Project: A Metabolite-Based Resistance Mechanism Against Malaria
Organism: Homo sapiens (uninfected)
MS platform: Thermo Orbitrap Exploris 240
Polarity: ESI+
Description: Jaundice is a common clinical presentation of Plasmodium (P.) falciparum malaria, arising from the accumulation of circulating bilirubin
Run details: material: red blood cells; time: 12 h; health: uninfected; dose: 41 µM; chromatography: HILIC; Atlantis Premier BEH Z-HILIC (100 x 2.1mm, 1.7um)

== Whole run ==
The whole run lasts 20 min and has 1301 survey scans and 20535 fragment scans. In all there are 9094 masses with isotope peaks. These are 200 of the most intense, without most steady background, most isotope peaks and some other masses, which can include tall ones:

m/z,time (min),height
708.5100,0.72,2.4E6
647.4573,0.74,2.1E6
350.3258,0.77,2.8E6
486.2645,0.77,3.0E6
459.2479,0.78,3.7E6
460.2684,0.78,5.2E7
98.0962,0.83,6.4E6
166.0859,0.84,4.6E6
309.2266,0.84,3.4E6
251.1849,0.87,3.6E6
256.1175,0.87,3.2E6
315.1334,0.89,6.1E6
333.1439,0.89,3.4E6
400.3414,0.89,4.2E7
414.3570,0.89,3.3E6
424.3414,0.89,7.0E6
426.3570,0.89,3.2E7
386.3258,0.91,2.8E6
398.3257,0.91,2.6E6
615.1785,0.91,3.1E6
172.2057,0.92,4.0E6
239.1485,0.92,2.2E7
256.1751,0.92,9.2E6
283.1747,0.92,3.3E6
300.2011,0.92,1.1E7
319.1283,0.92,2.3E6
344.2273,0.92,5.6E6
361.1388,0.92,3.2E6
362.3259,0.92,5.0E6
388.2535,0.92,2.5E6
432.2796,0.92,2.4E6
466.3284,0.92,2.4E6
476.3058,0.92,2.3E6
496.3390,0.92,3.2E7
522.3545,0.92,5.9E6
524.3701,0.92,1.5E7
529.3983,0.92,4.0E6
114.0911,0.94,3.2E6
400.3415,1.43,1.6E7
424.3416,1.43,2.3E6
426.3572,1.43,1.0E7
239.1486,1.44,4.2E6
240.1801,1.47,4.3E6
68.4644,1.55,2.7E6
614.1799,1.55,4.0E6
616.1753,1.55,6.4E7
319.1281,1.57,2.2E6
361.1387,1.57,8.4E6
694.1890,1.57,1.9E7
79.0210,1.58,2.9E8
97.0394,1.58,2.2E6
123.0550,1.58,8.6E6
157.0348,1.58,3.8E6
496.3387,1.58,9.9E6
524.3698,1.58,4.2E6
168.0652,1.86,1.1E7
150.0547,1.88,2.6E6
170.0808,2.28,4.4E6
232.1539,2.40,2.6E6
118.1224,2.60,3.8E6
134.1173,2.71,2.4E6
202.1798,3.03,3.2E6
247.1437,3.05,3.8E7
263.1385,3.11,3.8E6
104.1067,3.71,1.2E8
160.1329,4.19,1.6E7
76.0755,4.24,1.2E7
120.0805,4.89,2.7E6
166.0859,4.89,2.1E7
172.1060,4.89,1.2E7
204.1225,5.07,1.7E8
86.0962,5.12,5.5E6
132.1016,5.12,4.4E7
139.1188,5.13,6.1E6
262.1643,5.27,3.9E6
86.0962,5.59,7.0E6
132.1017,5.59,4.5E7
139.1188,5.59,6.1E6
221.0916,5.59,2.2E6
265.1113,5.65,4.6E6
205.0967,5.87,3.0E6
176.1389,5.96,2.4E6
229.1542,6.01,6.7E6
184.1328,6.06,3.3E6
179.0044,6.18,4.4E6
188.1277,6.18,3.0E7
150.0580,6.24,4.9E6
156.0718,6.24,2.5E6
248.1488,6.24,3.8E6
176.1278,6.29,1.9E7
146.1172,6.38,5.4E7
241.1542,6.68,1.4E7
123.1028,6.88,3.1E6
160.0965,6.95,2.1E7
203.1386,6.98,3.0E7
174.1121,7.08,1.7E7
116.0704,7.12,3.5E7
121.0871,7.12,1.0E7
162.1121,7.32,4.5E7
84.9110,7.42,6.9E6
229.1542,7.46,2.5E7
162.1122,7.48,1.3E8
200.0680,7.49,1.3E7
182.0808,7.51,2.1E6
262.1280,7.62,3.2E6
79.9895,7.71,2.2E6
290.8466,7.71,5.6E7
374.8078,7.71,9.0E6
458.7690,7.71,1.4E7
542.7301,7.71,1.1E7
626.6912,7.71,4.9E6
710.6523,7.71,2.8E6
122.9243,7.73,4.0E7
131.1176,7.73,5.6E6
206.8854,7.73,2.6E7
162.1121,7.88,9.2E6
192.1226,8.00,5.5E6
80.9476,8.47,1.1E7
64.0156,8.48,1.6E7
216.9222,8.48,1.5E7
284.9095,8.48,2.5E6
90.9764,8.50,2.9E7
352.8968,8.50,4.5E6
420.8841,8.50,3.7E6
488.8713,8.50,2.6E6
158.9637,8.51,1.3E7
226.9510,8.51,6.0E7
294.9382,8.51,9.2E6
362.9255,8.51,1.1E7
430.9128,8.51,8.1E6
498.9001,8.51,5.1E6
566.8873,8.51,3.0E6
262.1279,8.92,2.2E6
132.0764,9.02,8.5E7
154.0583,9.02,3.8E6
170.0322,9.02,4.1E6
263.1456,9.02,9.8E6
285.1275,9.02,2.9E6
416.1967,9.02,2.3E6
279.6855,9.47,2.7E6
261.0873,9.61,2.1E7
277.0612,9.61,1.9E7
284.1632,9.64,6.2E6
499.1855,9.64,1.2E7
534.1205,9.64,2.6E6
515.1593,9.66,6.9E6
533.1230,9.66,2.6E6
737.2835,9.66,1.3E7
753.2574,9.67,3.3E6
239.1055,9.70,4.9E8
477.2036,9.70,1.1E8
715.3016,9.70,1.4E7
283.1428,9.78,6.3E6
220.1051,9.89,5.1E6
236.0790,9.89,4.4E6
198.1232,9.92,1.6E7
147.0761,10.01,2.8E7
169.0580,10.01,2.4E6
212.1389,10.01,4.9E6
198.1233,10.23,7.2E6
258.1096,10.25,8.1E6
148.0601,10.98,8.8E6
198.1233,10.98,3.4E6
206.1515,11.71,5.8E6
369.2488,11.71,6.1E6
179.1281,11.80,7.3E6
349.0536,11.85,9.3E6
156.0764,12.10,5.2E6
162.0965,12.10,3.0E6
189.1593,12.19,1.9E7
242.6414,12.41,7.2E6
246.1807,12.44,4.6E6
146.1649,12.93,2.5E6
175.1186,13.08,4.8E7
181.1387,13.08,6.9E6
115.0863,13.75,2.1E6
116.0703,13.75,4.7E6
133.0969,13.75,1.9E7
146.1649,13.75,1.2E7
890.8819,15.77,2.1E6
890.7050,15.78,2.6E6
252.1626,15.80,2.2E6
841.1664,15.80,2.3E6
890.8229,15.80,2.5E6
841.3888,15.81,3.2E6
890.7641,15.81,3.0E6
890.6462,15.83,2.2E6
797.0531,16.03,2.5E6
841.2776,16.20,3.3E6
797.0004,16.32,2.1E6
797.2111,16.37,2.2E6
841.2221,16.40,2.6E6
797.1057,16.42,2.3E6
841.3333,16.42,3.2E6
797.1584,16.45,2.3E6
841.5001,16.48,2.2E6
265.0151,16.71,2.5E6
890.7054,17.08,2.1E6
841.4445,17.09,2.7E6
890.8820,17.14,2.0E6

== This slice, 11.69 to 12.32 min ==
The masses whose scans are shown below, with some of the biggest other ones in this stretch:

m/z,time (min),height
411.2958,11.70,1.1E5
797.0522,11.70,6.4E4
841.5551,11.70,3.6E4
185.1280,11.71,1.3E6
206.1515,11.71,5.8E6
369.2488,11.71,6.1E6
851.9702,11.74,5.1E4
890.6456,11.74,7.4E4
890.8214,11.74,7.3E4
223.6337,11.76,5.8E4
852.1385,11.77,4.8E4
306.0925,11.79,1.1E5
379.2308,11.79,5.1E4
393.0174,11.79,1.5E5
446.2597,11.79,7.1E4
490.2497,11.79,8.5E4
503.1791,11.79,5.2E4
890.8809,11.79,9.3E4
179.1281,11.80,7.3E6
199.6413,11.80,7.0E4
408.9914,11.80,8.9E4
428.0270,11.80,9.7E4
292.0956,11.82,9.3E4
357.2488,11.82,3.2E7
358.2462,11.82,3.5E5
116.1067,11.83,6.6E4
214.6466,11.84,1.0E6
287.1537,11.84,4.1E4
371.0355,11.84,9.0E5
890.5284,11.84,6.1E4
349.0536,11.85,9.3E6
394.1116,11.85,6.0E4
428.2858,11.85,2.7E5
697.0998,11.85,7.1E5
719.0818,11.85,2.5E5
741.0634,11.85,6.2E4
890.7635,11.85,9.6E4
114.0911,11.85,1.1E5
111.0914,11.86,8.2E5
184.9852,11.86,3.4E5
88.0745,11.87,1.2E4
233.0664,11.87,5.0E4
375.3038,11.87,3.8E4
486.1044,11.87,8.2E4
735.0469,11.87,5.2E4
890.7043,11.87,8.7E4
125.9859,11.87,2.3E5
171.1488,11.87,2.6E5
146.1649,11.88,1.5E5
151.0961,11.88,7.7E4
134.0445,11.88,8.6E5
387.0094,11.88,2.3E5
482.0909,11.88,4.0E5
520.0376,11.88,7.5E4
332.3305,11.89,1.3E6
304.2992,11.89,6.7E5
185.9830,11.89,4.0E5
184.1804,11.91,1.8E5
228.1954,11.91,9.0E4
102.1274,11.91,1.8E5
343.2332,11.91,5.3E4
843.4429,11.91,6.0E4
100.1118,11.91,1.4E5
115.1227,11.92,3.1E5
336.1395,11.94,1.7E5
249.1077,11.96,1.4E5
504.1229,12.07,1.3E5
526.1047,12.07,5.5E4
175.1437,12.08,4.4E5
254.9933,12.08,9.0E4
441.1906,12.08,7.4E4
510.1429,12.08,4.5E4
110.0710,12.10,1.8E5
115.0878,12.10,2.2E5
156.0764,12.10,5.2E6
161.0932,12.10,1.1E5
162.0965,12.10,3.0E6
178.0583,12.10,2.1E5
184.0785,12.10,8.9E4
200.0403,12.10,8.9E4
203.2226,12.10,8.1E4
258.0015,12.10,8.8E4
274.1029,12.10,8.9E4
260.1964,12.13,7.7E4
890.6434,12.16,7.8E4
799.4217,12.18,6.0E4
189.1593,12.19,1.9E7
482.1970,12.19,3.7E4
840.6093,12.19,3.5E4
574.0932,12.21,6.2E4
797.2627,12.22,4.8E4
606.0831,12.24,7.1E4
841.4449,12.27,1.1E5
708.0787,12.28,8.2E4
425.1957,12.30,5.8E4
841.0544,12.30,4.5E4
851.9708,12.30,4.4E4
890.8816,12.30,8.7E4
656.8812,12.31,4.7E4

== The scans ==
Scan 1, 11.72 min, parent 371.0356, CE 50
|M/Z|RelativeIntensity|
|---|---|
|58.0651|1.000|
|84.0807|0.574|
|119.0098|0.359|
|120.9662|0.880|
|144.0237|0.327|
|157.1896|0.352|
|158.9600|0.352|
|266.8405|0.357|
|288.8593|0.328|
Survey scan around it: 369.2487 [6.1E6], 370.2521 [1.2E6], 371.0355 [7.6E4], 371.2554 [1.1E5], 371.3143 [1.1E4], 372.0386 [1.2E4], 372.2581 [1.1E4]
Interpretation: [M+Na]+ of C10H13N4O8P; best candidate, uncertain: Inosine-5'-monophosphate, O=c1nc[nH]c2c1ncn2C1OC(COP(=O)(O)O)C(O)C1O. This scan alone may not settle the call. The spectrum may be mixed.
Ranked candidates for C10H13N4O8P [M+Na]+: 0.68 Inosine-5'-monophosphate, O=c1nc[nH]c2c1ncn2C1OC(COP(=O)(O)O)C(O)C1O; 0.32 something else
Fragment ions: 58.0651: C3H8N+; 84.0807: C5H10N+; 119.0098: C5H4NaO2+

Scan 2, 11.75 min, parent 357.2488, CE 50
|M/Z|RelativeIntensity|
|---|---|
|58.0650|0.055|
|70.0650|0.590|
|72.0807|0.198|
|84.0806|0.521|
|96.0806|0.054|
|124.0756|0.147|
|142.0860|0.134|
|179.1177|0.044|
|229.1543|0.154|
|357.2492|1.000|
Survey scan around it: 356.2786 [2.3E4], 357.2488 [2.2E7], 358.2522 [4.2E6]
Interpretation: Ion C17H33N4O4+, likely [M+H]+ of C17H32N4O4; structure open. This spectrum alone may not be enough to confirm it.
Fragment ions: 58.0650: C3H8N+; 70.0650: C4H8N+; 72.0807: C4H10N+; 84.0806: C5H10N+; 96.0806: C6H10N+; 124.0756: C7H10NO+; 142.0860: C7H12NO2+; 179.1177: C10H15N2O+; 229.1543: C11H21N2O3+; 357.2492: precursor

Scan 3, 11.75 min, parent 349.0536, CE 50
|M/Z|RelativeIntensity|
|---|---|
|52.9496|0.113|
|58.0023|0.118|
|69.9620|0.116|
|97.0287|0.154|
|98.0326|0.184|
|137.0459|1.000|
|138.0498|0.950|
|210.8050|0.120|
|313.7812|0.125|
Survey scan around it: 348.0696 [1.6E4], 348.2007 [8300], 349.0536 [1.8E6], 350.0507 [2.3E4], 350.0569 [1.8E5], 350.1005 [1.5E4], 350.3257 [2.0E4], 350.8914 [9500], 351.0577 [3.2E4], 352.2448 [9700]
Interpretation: Elutes with scan 1, and together they fit one molecule, C10H13N4O8P, as [M+Na]+ there and [M+H]+ here. Tentatively Inosine-5'-monophosphate, O=c1nc[nH]c2c1ncn2C1OC(COP(=O)(O)O)C(O)C1O or a related isomer (C10H13N4O8P, [M+H]+).

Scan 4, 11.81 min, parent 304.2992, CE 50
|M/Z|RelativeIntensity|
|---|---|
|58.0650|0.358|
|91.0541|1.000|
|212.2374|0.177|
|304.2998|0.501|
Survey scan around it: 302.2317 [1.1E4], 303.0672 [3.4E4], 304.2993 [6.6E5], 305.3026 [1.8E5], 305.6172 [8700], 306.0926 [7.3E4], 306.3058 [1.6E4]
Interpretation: Benzododecinium, CCCCCCCCCCCC[N+](C)(C)Cc1ccccc1 or a close isomer (C21H38N, [M]+).
Fragment ions: 58.0650: C3H8N+; 91.0541: C7H7+; 212.2374: C14H30N+ (loss of C7H8); 304.2998: precursor

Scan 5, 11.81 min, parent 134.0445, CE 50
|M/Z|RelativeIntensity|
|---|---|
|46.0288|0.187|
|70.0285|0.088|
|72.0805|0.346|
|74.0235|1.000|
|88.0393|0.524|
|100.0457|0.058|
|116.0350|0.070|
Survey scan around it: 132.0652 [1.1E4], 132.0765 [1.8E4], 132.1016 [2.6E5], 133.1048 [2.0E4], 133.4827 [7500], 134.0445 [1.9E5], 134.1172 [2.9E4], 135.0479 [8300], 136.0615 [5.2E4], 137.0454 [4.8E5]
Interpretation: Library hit: Aspartic acid; C4H7NO4; [M+H]+; NC(CC(=O)O)C(=O)O.
Fragment ions: 46.0288: CH4NO+ (loss of C3H4O3); 70.0285: C3H4NO+ (loss of CH2O2 + H2O); 74.0235: C2H4NO2+ (loss of C2H4O2); 88.0393: C3H6NO2+ (loss of CH2O2); 116.0350: C4H6NO3+ (loss of H2O)

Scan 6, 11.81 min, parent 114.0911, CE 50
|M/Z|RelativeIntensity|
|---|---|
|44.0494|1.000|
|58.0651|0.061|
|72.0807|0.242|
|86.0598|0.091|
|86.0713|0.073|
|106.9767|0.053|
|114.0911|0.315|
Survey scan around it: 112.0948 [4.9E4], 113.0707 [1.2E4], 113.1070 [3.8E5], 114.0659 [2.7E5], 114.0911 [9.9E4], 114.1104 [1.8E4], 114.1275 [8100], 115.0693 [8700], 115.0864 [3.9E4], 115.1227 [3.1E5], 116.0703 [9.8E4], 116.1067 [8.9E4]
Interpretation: The ion is C6H12NO+.
Fragment ions: 44.0494: C2H6N+ (loss of C4H6O); 58.0651: C3H8N+ (loss of C3H4O); 72.0807: C4H10N+ (loss of C2H2O); 86.0598: C4H8NO+ (loss of C2H4); 114.0911: precursor

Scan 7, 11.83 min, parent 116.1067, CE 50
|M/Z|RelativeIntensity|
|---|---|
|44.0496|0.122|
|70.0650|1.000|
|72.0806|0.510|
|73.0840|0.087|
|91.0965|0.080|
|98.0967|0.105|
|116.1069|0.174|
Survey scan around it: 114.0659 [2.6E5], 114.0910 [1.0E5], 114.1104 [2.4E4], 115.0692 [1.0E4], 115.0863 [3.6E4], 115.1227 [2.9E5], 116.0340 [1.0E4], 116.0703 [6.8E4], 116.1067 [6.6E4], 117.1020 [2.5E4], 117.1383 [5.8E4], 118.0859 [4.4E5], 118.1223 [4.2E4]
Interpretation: The ion is C6H14NO+.
Fragment ions: 44.0496: C2H6N+ (loss of C4H8O); 70.0650: C4H8N+ (loss of C2H6O); 72.0806: C4H10N+ (loss of C2H4O); 98.0967: C6H12N+ (loss of H2O); 116.1069: precursor

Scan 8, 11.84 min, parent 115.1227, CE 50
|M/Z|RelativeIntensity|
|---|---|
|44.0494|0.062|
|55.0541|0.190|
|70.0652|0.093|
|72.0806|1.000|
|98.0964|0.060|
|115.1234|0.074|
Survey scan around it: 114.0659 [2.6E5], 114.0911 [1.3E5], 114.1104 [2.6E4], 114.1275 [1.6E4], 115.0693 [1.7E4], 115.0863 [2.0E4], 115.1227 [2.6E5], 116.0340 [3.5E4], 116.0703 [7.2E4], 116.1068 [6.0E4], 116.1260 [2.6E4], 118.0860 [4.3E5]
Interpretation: Ion C6H15N2+, likely [M+H]+ of C6H14N2; structure open.
Ranked candidates for C6H14N2 [M+H]+: 0.05 2,4,5-trimethylimidazolidine, CC1NC(C)C(C)N1; 0.04 2-methyl-1,3-diazepane, CC1NCCCCN1; 0.04 N'-ethenylbutane-1,4-diamine, C=CNCCCCN; 0.03 2-(aziridin-1-yl)-2-methylpropan-1-amine, CC(C)(CN)N1CC1; 0.84 something else
Fragment ions: 44.0494: C2H6N+ (loss of C4H9N); 55.0541: C4H7+ (loss of C2H8N2); 70.0652: C4H8N+ (loss of C2H7N); 72.0806: C4H10N+ (loss of C2H5N); 98.0964: C6H12N+ (loss of NH3); 115.1234: precursor

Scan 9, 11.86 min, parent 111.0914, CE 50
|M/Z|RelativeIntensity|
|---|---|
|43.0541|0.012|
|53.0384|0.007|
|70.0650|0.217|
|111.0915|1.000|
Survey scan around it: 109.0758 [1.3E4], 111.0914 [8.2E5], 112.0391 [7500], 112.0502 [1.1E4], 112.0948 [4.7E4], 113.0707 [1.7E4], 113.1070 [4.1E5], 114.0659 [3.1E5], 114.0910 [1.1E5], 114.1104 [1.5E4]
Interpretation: The ion is C6H11N2+.
Fragment ions: 43.0541: C3H7+ (loss of C3H4N2); 70.0650: C4H8N+ (loss of C2H3N); 111.0915: precursor

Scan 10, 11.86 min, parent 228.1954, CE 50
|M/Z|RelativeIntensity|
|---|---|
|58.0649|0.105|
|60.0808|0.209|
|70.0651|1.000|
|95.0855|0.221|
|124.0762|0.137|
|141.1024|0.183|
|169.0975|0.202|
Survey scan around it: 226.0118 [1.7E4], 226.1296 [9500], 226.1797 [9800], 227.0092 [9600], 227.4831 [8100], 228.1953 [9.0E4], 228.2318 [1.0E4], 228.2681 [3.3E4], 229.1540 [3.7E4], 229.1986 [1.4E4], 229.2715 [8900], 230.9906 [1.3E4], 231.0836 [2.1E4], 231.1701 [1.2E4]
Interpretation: The ion is C13H26NO2+.
Fragment ions: 58.0649: C3H8N+; 60.0808: C3H10N+; 70.0651: C4H8N+; 95.0855: C7H11+; 124.0762: C7H10NO+

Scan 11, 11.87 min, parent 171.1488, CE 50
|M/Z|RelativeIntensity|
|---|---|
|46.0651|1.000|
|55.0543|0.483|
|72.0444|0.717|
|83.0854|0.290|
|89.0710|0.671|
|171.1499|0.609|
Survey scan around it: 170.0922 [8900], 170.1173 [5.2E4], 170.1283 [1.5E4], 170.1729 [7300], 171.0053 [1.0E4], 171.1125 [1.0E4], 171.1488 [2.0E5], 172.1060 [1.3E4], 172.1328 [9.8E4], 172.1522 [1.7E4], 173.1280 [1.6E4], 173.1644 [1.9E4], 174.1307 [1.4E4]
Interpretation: 3-Cyclohexyl-1,1-dimethylurea, CN(C)C(=O)NC1CCCCC1; C9H18N2O, [M+H]+. No standard was run.
Ranked candidates for C9H18N2O [M+H]+: 0.92 3-Cyclohexyl-1,1-dimethylurea, CN(C)C(=O)NC1CCCCC1; 0.08 something else
Fragment ions: 46.0651: C2H8N+; 55.0543: C4H7+; 72.0444: C3H6NO+ (loss of C6H13N); 83.0854: C6H11+ (loss of C3H8N2O); 89.0710: C3H9N2O+ (loss of C6H10); 171.1499: precursor

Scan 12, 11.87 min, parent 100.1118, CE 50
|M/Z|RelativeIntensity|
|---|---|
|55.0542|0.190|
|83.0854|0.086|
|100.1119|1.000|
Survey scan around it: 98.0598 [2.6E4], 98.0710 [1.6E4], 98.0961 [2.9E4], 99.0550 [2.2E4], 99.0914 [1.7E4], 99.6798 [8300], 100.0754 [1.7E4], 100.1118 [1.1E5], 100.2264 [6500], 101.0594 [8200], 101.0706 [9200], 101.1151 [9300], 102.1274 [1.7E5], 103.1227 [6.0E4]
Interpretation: The ion is C6H14N+.
Fragment ions: 55.0542: C4H7+ (loss of C2H7N); 83.0854: C6H11+ (loss of NH3); 100.1119: precursor

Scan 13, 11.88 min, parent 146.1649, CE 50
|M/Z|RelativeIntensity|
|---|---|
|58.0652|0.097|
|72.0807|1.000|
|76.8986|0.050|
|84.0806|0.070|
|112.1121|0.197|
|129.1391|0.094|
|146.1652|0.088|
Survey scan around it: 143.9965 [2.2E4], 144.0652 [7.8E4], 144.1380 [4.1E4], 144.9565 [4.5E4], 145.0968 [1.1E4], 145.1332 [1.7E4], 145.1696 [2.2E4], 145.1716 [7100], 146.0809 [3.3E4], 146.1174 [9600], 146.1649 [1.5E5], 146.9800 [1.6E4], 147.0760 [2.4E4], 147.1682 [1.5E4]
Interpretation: Level 2: spermidine | C7H19N3 | [M+H]+ | NCCCCNCCCN.
Fragment ions: 58.0652: C3H8N+ (loss of C4H12N2); 72.0807: C4H10N+ (loss of C3H10N2); 129.1391: C7H17N2+ (loss of NH3); 146.1652: precursor

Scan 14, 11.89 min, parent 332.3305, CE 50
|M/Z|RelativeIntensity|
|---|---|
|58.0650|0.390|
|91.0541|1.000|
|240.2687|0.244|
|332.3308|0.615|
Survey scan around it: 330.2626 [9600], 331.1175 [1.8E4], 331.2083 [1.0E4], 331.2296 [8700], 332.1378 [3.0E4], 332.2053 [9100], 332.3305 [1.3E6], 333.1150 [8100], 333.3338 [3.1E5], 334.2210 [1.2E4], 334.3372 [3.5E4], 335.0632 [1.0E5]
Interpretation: Benzyl-dimethyl-tetradecylammonium, CCCCCCCCCCCCCC[N+](C)(C)Cc1ccccc1 or a close isomer (C23H42N, [M]+). Likely class: Benzene and substituted derivatives.
Fragment ions: 58.0650: C3H8N+; 91.0541: C7H7+; 240.2687: C16H34N+ (loss of C7H8); 332.3308: precursor

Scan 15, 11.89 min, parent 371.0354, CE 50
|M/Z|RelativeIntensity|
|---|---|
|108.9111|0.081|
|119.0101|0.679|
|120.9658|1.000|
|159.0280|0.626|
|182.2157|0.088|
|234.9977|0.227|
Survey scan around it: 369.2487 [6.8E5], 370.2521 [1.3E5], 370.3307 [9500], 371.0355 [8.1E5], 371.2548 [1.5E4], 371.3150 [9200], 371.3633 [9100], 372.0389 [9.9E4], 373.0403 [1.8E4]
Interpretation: Likely Inosine-5'-monophosphate, O=c1nc[nH]c2c1ncn2C1OC(COP(=O)(O)O)C(O)C1O (C10H13N4O8P, [M+Na]+).
Ranked candidates for C10H13N4O8P [M+Na]+: 0.74 Inosine-5'-monophosphate, O=c1nc[nH]c2c1ncn2C1OC(COP(=O)(O)O)C(O)C1O; 0.26 something else
Fragment ions: 119.0101: C5H4NaO2+

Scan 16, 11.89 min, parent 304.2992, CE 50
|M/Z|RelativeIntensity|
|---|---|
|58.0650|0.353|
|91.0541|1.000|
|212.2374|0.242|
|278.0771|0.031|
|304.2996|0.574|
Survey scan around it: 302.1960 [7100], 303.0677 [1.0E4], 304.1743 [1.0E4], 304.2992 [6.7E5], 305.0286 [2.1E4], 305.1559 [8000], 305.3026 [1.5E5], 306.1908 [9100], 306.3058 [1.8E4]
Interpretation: Benzododecinium, CCCCCCCCCCCC[N+](C)(C)Cc1ccccc1 or a close isomer (C21H38N, [M]+).
Fragment ions: 58.0650: C3H8N+; 91.0541: C7H7+; 212.2374: C14H30N+ (loss of C7H8); 304.2996: precursor

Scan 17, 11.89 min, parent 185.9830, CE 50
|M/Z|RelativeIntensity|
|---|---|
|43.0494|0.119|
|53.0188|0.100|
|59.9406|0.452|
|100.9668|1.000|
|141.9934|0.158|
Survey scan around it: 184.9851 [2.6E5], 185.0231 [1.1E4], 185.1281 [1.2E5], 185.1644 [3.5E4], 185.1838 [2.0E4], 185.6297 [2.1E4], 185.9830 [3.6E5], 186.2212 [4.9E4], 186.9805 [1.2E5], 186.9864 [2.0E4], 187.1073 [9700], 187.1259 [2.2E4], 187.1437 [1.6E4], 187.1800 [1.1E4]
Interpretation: Reads as inorganic or metal-containing ion.

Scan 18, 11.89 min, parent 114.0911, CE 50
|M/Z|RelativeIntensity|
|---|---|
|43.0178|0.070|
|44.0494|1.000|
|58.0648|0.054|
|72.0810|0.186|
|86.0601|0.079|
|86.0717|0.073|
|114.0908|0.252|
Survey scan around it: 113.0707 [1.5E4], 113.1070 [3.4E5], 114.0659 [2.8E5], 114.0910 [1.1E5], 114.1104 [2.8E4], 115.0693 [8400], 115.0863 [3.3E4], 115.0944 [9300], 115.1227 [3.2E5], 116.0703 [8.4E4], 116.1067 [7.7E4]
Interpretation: The ion is C6H12NO+.
Fragment ions: 43.0178: C2H3O+ (loss of C4H9N); 44.0494: C2H6N+ (loss of C4H6O); 58.0648: C3H8N+ (loss of C3H4O); 72.0810: C4H10N+ (loss of C2H2O); 86.0601: C4H8NO+ (loss of C2H4); 114.0908: precursor

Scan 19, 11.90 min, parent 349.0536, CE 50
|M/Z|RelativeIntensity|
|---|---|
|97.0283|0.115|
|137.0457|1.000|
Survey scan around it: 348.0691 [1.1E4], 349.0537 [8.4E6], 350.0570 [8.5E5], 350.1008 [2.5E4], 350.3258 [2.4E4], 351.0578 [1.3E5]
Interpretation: Appears at about the same time as scan 15, and the two masses fit one molecule, C10H13N4O8P, as [M+Na]+ there and [M+H]+ here. Neutral formula C10H13N4O8P ([M+H]+); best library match Inosine-5'-monophosphate, SMILES O=P(O)(O)OCC1OC(n2cnc3c(O)ncnc32)C(O)C1O.
Fragment ions: 97.0283: C5H5O2+; 137.0457: C5H5N4O+

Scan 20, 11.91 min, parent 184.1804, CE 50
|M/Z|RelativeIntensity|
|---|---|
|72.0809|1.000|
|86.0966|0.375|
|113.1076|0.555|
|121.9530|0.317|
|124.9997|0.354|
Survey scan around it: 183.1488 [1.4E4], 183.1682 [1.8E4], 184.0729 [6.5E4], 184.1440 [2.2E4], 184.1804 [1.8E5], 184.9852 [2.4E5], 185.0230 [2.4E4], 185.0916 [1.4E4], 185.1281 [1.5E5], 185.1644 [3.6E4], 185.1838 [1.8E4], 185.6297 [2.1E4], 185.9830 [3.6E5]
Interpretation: The ion is C10H22N3+.
Fragment ions: 72.0809: C4H10N+; 86.0966: C5H12N+ (loss of C5H10N2); 113.1076: C6H13N2+ (loss of C4H9N)

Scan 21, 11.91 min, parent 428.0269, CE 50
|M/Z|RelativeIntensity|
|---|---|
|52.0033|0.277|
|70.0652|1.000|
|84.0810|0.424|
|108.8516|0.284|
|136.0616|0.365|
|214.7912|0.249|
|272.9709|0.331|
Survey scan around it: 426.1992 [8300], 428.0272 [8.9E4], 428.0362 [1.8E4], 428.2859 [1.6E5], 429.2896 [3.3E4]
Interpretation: Reads as inorganic or metal-containing ion. This scan alone may not settle the call. The spectrum may be mixed.

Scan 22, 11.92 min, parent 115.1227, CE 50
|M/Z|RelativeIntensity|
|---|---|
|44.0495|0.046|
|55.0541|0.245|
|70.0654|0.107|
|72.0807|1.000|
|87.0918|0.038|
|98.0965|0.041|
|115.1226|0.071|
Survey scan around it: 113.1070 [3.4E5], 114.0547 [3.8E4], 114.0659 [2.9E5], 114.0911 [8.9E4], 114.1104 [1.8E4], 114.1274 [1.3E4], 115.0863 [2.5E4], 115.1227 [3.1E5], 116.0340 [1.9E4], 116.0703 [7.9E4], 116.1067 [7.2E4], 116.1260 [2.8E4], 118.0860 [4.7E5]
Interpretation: Ion C6H15N2+, likely [M+H]+ of C6H14N2; structure open.
Ranked candidates for C6H14N2 [M+H]+: 0.05 2,4,5-trimethylimidazolidine, CC1NC(C)C(C)N1; 0.04 2-methyl-1,3-diazepane, CC1NCCCCN1; 0.04 N'-ethenylbutane-1,4-diamine, C=CNCCCCN; 0.03 2-(aziridin-1-yl)-2-methylpropan-1-amine, CC(C)(CN)N1CC1; 0.84 something else
Fragment ions: 44.0495: C2H6N+ (loss of C4H9N); 55.0541: C4H7+ (loss of C2H8N2); 70.0654: C4H8N+ (loss of C2H7N); 72.0807: C4H10N+ (loss of C2H5N); 98.0965: C6H12N+ (loss of NH3); 115.1226: precursor

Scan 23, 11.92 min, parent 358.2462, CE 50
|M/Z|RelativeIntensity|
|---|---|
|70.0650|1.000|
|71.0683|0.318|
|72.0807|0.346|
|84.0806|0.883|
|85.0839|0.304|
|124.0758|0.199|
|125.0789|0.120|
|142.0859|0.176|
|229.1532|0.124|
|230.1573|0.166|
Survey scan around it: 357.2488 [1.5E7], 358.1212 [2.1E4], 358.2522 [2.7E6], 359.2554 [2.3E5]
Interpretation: Fragments with one fitting formula: 142.0859 C7H12NO2+, 124.0758 C7H10NO+, 84.0806 C5H10N+, 72.0807 C4H10N+, 70.0650 C4H8N+. Often a marker: 84.0806 (lysine or pipecolate immonium), 70.0650 (proline immonium); isomers are possible. The spectrum may be mixed.

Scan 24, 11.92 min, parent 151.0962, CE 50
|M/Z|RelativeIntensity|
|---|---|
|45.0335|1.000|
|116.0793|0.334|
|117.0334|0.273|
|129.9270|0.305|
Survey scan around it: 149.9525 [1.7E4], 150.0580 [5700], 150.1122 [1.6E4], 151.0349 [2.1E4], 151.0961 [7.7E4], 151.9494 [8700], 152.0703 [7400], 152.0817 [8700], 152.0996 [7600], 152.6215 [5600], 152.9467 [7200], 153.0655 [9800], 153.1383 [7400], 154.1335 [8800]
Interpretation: Ion C6H15O4+, likely [M+H]+ of C6H14O4; structure open.
Ranked candidates for C6H14O4 [M+H]+: 0.35 Triethylene glycol, OCCOCCOCCO; 0.65 something else
Fragment ions: 45.0335: C2H5O+

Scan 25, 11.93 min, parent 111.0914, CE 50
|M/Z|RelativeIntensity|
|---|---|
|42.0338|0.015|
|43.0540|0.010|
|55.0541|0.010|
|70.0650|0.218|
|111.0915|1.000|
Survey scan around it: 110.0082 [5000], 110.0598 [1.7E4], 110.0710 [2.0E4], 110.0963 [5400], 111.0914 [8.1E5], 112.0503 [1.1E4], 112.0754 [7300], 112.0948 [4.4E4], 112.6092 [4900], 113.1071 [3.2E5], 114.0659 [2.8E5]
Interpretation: The ion is C6H11N2+.
Fragment ions: 42.0338: C2H4N+ (loss of C4H7N); 43.0540: C3H7+ (loss of C3H4N2); 55.0541: C4H7+ (loss of C2H4N2); 70.0650: C4H8N+ (loss of C2H3N); 111.0915: precursor

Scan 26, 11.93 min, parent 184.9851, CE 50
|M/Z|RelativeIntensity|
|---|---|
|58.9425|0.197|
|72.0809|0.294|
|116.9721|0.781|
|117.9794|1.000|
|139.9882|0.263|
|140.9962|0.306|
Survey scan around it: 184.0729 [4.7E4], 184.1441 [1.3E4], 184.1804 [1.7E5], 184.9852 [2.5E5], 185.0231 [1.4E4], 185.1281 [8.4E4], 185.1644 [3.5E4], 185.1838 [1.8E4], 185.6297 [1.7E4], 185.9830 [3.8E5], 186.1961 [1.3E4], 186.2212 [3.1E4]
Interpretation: Reads as inorganic or metal-containing ion.

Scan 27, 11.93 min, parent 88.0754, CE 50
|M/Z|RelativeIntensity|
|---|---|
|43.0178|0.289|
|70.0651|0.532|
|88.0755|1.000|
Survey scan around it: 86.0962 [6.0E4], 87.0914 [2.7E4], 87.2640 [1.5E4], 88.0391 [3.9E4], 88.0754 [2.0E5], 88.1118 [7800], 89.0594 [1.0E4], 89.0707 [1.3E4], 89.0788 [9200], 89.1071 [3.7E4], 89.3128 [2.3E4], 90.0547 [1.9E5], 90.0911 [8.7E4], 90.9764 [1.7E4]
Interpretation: Ion C4H10NO+, likely [M+H]+ of C4H9NO; structure open.
Ranked candidates for C4H9NO [M+H]+: 0.12 Dimethylacetamide, CC(=O)N(C)C; 0.07 3-aminobutan-2-one, CC(=O)C(C)N; 0.04 pyrrolidin-3-ol, OC1CCNC1; 0.03 2-(1-Aziridinyl)ethanol, OCCN1CC1; 0.74 something else
Fragment ions: 43.0178: C2H3O+ (loss of C2H7N); 70.0651: C4H8N+ (loss of H2O); 88.0755: precursor

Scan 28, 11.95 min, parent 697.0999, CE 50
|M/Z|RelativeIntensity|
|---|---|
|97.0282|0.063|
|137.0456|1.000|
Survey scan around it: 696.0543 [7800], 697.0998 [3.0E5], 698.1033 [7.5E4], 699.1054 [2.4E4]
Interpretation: Best ion formula, uncertain: C20H27N8O16P2+.
Fragment ions: 97.0282: C5H5O2+; 137.0456: C5H5N4O+

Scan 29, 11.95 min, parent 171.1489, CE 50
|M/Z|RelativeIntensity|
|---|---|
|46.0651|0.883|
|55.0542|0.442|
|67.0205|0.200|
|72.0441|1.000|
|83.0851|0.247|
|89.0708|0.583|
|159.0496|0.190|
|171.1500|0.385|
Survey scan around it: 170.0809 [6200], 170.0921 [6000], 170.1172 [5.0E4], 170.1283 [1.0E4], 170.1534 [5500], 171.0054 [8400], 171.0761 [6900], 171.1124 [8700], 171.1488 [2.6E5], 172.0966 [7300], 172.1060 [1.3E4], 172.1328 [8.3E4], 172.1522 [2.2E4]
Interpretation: 3-Cyclohexyl-1,1-dimethylurea, CN(C)C(=O)NC1CCCCC1; C9H18N2O, [M+H]+. No standard was run. Likely class: Organic carbonic acids and derivatives.
Ranked candidates for C9H18N2O [M+H]+: 0.92 3-Cyclohexyl-1,1-dimethylurea, CN(C)C(=O)NC1CCCCC1; 0.08 something else
Fragment ions: 46.0651: C2H8N+; 55.0542: C4H7+; 72.0441: C3H6NO+ (loss of C6H13N); 83.0851: C6H11+ (loss of C3H8N2O); 89.0708: C3H9N2O+ (loss of C6H10); 171.1500: precursor

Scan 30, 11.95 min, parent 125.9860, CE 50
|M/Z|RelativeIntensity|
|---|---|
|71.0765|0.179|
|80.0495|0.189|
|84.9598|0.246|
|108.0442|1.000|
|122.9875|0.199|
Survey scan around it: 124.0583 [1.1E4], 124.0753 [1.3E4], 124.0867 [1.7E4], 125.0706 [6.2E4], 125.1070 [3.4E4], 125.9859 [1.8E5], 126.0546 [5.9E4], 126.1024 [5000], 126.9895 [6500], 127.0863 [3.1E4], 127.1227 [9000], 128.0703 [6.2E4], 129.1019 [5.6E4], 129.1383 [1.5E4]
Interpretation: No annotation.

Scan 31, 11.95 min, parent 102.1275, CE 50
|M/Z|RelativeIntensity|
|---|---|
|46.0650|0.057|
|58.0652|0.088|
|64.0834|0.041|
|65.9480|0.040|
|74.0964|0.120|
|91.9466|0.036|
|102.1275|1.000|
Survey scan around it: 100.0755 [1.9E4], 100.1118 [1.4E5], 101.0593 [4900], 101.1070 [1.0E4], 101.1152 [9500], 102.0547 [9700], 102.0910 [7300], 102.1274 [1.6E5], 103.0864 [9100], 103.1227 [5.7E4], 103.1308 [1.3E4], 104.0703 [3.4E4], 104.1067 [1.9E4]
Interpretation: The ion is C6H16N+. Likely class: Organonitrogen compounds. May be an in-source fragment.
Fragment ions: 46.0650: C2H8N+ (loss of C4H8); 58.0652: C3H8N+ (loss of C3H8); 74.0964: C4H12N+ (loss of C2H4); 102.1275: precursor

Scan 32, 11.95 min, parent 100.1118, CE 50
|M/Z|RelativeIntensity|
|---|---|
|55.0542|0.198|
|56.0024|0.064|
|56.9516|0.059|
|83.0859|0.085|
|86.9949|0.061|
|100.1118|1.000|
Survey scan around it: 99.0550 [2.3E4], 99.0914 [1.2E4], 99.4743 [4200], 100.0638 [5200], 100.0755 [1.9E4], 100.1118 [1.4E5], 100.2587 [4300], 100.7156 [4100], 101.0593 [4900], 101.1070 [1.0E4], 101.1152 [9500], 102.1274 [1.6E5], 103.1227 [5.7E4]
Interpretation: The ion is C6H14N+.
Fragment ions: 55.0542: C4H7+ (loss of C2H7N); 83.0859: C6H11+ (loss of NH3); 100.1118: precursor

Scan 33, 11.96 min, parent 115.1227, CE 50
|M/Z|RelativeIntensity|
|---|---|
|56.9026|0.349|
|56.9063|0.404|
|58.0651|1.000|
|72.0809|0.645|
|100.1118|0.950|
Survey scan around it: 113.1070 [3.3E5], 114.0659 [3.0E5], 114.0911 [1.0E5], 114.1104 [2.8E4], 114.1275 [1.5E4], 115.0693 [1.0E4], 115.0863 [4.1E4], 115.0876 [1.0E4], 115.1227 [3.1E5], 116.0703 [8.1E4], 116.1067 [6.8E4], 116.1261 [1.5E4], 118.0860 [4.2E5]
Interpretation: The ion is C6H15N2+.

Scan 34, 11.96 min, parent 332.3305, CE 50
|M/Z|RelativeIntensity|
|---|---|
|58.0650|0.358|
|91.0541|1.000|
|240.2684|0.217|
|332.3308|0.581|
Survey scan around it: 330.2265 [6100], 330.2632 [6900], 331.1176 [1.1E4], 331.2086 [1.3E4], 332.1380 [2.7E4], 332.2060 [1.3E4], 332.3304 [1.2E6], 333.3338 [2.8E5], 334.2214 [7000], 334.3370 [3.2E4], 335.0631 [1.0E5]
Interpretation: Benzyl-dimethyl-tetradecylammonium, CCCCCCCCCCCCCC[N+](C)(C)Cc1ccccc1 or a close isomer (C23H42N, [M]+).
Fragment ions: 58.0650: C3H8N+; 91.0541: C7H7+; 240.2684: C16H34N+ (loss of C7H8); 332.3308: precursor

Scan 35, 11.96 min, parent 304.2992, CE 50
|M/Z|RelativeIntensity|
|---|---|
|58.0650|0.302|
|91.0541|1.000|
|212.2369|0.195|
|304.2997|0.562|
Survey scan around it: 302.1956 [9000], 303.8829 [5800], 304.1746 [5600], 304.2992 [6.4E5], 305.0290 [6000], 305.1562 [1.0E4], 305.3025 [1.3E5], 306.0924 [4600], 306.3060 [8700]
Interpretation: The ion is C21H38N+.
Fragment ions: 58.0650: C3H8N+; 91.0541: C7H7+; 212.2369: C14H30N+ (loss of C7H8); 304.2997: precursor

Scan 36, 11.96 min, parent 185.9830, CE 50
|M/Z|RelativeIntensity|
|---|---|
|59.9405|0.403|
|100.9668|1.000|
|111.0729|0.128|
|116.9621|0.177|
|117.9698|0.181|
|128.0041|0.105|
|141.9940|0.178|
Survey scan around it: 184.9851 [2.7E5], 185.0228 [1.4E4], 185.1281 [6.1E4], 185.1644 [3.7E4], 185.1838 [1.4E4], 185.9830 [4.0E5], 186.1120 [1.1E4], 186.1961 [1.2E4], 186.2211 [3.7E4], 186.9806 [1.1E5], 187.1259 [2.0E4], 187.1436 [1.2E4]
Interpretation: Reads as inorganic or metal-containing ion.

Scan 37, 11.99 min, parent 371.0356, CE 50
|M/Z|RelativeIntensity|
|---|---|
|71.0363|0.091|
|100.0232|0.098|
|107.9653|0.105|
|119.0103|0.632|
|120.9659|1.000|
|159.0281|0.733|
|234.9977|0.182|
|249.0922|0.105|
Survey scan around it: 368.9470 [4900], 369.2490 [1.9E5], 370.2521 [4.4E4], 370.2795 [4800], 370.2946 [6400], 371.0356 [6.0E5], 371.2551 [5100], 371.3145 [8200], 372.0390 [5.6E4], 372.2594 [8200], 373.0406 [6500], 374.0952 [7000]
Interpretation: Likely Inosine-5'-monophosphate, O=c1nc[nH]c2c1ncn2C1OC(COP(=O)(O)O)C(O)C1O (C10H13N4O8P, [M+Na]+).
Ranked candidates for C10H13N4O8P [M+Na]+: 0.73 Inosine-5'-monophosphate, O=c1nc[nH]c2c1ncn2C1OC(COP(=O)(O)O)C(O)C1O; 0.27 something else
Fragment ions: 119.0103: C5H4NaO2+

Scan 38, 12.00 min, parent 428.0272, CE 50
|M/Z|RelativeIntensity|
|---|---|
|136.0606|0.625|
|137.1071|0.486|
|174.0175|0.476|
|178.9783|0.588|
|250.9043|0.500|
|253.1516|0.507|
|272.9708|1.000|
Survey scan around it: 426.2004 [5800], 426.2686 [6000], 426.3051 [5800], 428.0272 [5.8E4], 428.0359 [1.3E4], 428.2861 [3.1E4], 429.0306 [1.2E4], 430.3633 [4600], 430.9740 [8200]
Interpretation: Reads as inorganic or metal-containing ion. This scan alone may not settle the call.

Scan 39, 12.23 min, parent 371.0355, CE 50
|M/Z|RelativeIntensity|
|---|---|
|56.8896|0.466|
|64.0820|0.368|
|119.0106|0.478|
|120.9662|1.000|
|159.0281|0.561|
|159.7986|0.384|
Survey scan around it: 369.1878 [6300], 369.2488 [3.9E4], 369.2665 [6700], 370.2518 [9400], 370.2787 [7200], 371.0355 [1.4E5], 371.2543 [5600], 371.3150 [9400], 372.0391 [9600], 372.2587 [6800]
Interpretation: The ion is C10H13N4NaO8P+. This scan alone may not settle the call. Much of the strong signal is not assigned to this ion.

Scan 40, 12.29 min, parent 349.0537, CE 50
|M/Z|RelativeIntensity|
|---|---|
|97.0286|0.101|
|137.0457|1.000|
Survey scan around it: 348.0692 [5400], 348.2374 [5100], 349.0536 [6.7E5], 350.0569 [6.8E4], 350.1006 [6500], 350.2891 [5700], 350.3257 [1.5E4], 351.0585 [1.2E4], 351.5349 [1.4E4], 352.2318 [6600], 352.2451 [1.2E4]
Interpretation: This mass peaks at the same time as that of scan 15, and the two masses fit one molecule, C10H13N4O8P, as [M+Na]+ there and [M+H]+ here. Likely Inosine-5'-monophosphate, O=c1nc[nH]c2c1ncn2C1OC(COP(=O)(O)O)C(O)C1O (C10H13N4O8P, [M+H]+).
Ranked candidates for C10H13N4O8P [M+H]+: 0.88 Inosine-5'-monophosphate, O=c1nc[nH]c2c1ncn2C1OC(COP(=O)(O)O)C(O)C1O; 0.12 something else
Fragment ions: 97.0286: C5H5O2+; 137.0457: C5H5N4O+

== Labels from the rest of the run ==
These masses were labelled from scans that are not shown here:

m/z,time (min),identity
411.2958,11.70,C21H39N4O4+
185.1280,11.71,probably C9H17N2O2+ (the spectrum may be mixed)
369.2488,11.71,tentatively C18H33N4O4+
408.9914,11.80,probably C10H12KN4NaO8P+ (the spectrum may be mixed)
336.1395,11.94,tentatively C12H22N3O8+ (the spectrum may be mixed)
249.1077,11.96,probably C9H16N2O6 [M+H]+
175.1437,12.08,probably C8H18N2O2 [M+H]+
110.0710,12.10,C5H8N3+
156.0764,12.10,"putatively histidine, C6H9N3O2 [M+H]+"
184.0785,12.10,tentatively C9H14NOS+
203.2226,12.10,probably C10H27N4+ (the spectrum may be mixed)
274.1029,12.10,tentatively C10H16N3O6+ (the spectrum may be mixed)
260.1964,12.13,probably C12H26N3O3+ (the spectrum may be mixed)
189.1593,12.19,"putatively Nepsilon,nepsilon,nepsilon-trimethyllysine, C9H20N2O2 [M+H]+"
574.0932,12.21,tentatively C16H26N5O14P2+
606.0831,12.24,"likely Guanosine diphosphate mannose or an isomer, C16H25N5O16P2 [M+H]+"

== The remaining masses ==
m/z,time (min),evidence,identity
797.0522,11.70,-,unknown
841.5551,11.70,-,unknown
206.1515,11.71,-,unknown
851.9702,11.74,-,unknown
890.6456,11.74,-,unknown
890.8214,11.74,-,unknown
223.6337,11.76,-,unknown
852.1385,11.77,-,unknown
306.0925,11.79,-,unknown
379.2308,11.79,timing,probably [M+Na]+ of the molecule that gives 357.2488 (C17H32N4O4)
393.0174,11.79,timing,probably [M+2Na-H]+ of the molecule that gives 349.0536 (putatively Inosine-5'-monophosphate)
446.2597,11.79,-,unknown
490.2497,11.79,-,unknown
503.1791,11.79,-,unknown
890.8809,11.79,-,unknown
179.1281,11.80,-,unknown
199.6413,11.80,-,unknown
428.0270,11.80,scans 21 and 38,probably an inorganic or metal-containing ion
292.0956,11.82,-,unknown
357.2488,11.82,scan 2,probably C17H32N4O4 [M+H]+
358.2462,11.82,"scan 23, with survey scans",probably an isotope peak of 357.2488
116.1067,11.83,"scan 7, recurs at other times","C6H14NO+ (perhaps background, or a peak's tail)"
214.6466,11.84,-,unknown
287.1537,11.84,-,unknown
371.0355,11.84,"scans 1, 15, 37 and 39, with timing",probably [M+Na]+ of the molecule that gives 349.0536 (putatively Inosine-5'-monophosphate)
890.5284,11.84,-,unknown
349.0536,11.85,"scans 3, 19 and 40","putatively Inosine-5'-monophosphate, C10H13N4O8P [M+H]+"
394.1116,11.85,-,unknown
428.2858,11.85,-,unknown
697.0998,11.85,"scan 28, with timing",probably [2M+H]+ of the molecule that gives 349.0536 (putatively Inosine-5'-monophosphate)
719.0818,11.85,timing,probably [2M+Na]+ of the molecule that gives 349.0536 (putatively Inosine-5'-monophosphate)
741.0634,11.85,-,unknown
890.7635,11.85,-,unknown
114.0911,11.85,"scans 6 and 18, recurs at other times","C6H12NO+ (perhaps background, or a peak's tail)"
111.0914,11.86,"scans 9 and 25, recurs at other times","C6H11N2+ (perhaps background, or a peak's tail)"
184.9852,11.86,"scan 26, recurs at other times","probably an inorganic or metal-containing ion (perhaps background, or a peak's tail)"
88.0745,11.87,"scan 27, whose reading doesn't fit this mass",unknown
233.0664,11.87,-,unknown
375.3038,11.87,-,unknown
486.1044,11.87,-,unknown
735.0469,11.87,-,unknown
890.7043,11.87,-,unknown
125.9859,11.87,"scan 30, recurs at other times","unknown (perhaps background, or a peak's tail)"
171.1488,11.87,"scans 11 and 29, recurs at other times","3-Cyclohexyl-1,1-dimethylurea, C9H18N2O [M+H]+ (perhaps background, or a peak's tail)"
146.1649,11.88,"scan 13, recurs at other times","putatively spermidine, C7H19N3 [M+H]+ (perhaps background, or a peak's tail)"
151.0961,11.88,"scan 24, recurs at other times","probably C6H14O4 [M+H]+ (perhaps background, or a peak's tail)"
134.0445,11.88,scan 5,"putatively Aspartic acid, C4H7NO4 [M+H]+"
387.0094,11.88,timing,probably [M+K]+ of the molecule that gives 349.0536 (putatively Inosine-5'-monophosphate)
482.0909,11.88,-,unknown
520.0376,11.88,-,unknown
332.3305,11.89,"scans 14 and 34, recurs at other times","Benzyl-dimethyl-tetradecylammonium or an isomer, C23H42N [M]+, usually a lab contaminant (perhaps background, or a peak's tail)"
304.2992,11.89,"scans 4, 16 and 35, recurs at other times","Benzododecinium or an isomer, C21H38N [M]+, usually a lab contaminant (perhaps background, or a peak's tail)"
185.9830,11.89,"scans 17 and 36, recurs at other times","probably an inorganic or metal-containing ion (perhaps background, or a peak's tail)"
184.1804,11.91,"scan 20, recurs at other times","C10H22N3+ (perhaps background, or a peak's tail)"
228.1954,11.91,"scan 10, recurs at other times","C13H26NO2+ (perhaps background, or a peak's tail)"
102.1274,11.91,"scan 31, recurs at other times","C6H16N+ (perhaps background, or a peak's tail)"
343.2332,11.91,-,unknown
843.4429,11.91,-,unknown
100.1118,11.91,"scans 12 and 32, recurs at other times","C6H14N+ (perhaps background, or a peak's tail)"
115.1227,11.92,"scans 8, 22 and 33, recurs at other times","probably C6H14N2 [M+H]+ (perhaps background, or a peak's tail)"
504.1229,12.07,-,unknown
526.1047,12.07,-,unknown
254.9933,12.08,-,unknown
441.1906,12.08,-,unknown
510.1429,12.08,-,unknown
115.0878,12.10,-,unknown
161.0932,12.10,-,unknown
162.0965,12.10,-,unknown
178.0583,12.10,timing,probably [M+Na]+ of the molecule that gives 156.0764 (putatively histidine)
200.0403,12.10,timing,probably [M+2Na-H]+ of the molecule that gives 156.0764 (putatively histidine)
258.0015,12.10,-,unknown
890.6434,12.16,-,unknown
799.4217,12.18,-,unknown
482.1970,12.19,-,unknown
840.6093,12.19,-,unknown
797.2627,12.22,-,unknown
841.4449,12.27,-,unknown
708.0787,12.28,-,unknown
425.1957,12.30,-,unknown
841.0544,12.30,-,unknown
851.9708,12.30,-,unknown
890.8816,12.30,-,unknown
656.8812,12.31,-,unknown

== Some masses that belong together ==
- At 11.82 min, 2 masses probably come from one molecule, C17H32N4O4: 357.2488 [M+H]+ and 379.2308 [M+Na]+.
- At 11.85 min, 6 masses probably come from one molecule, putatively Inosine-5'-monophosphate (C10H13N4O8P): 349.0536 [M+H]+, 371.0355 [M+Na]+, 387.0094 [M+K]+, 393.0174 [M+2Na-H]+, 697.0998 [2M+H]+ and 719.0818 [2M+Na]+.
- At 12.10 min, 3 masses probably come from one molecule, putatively histidine (C6H9N3O2): 156.0764 [M+H]+, 178.0583 [M+Na]+ and 200.0403 [M+2Na-H]+.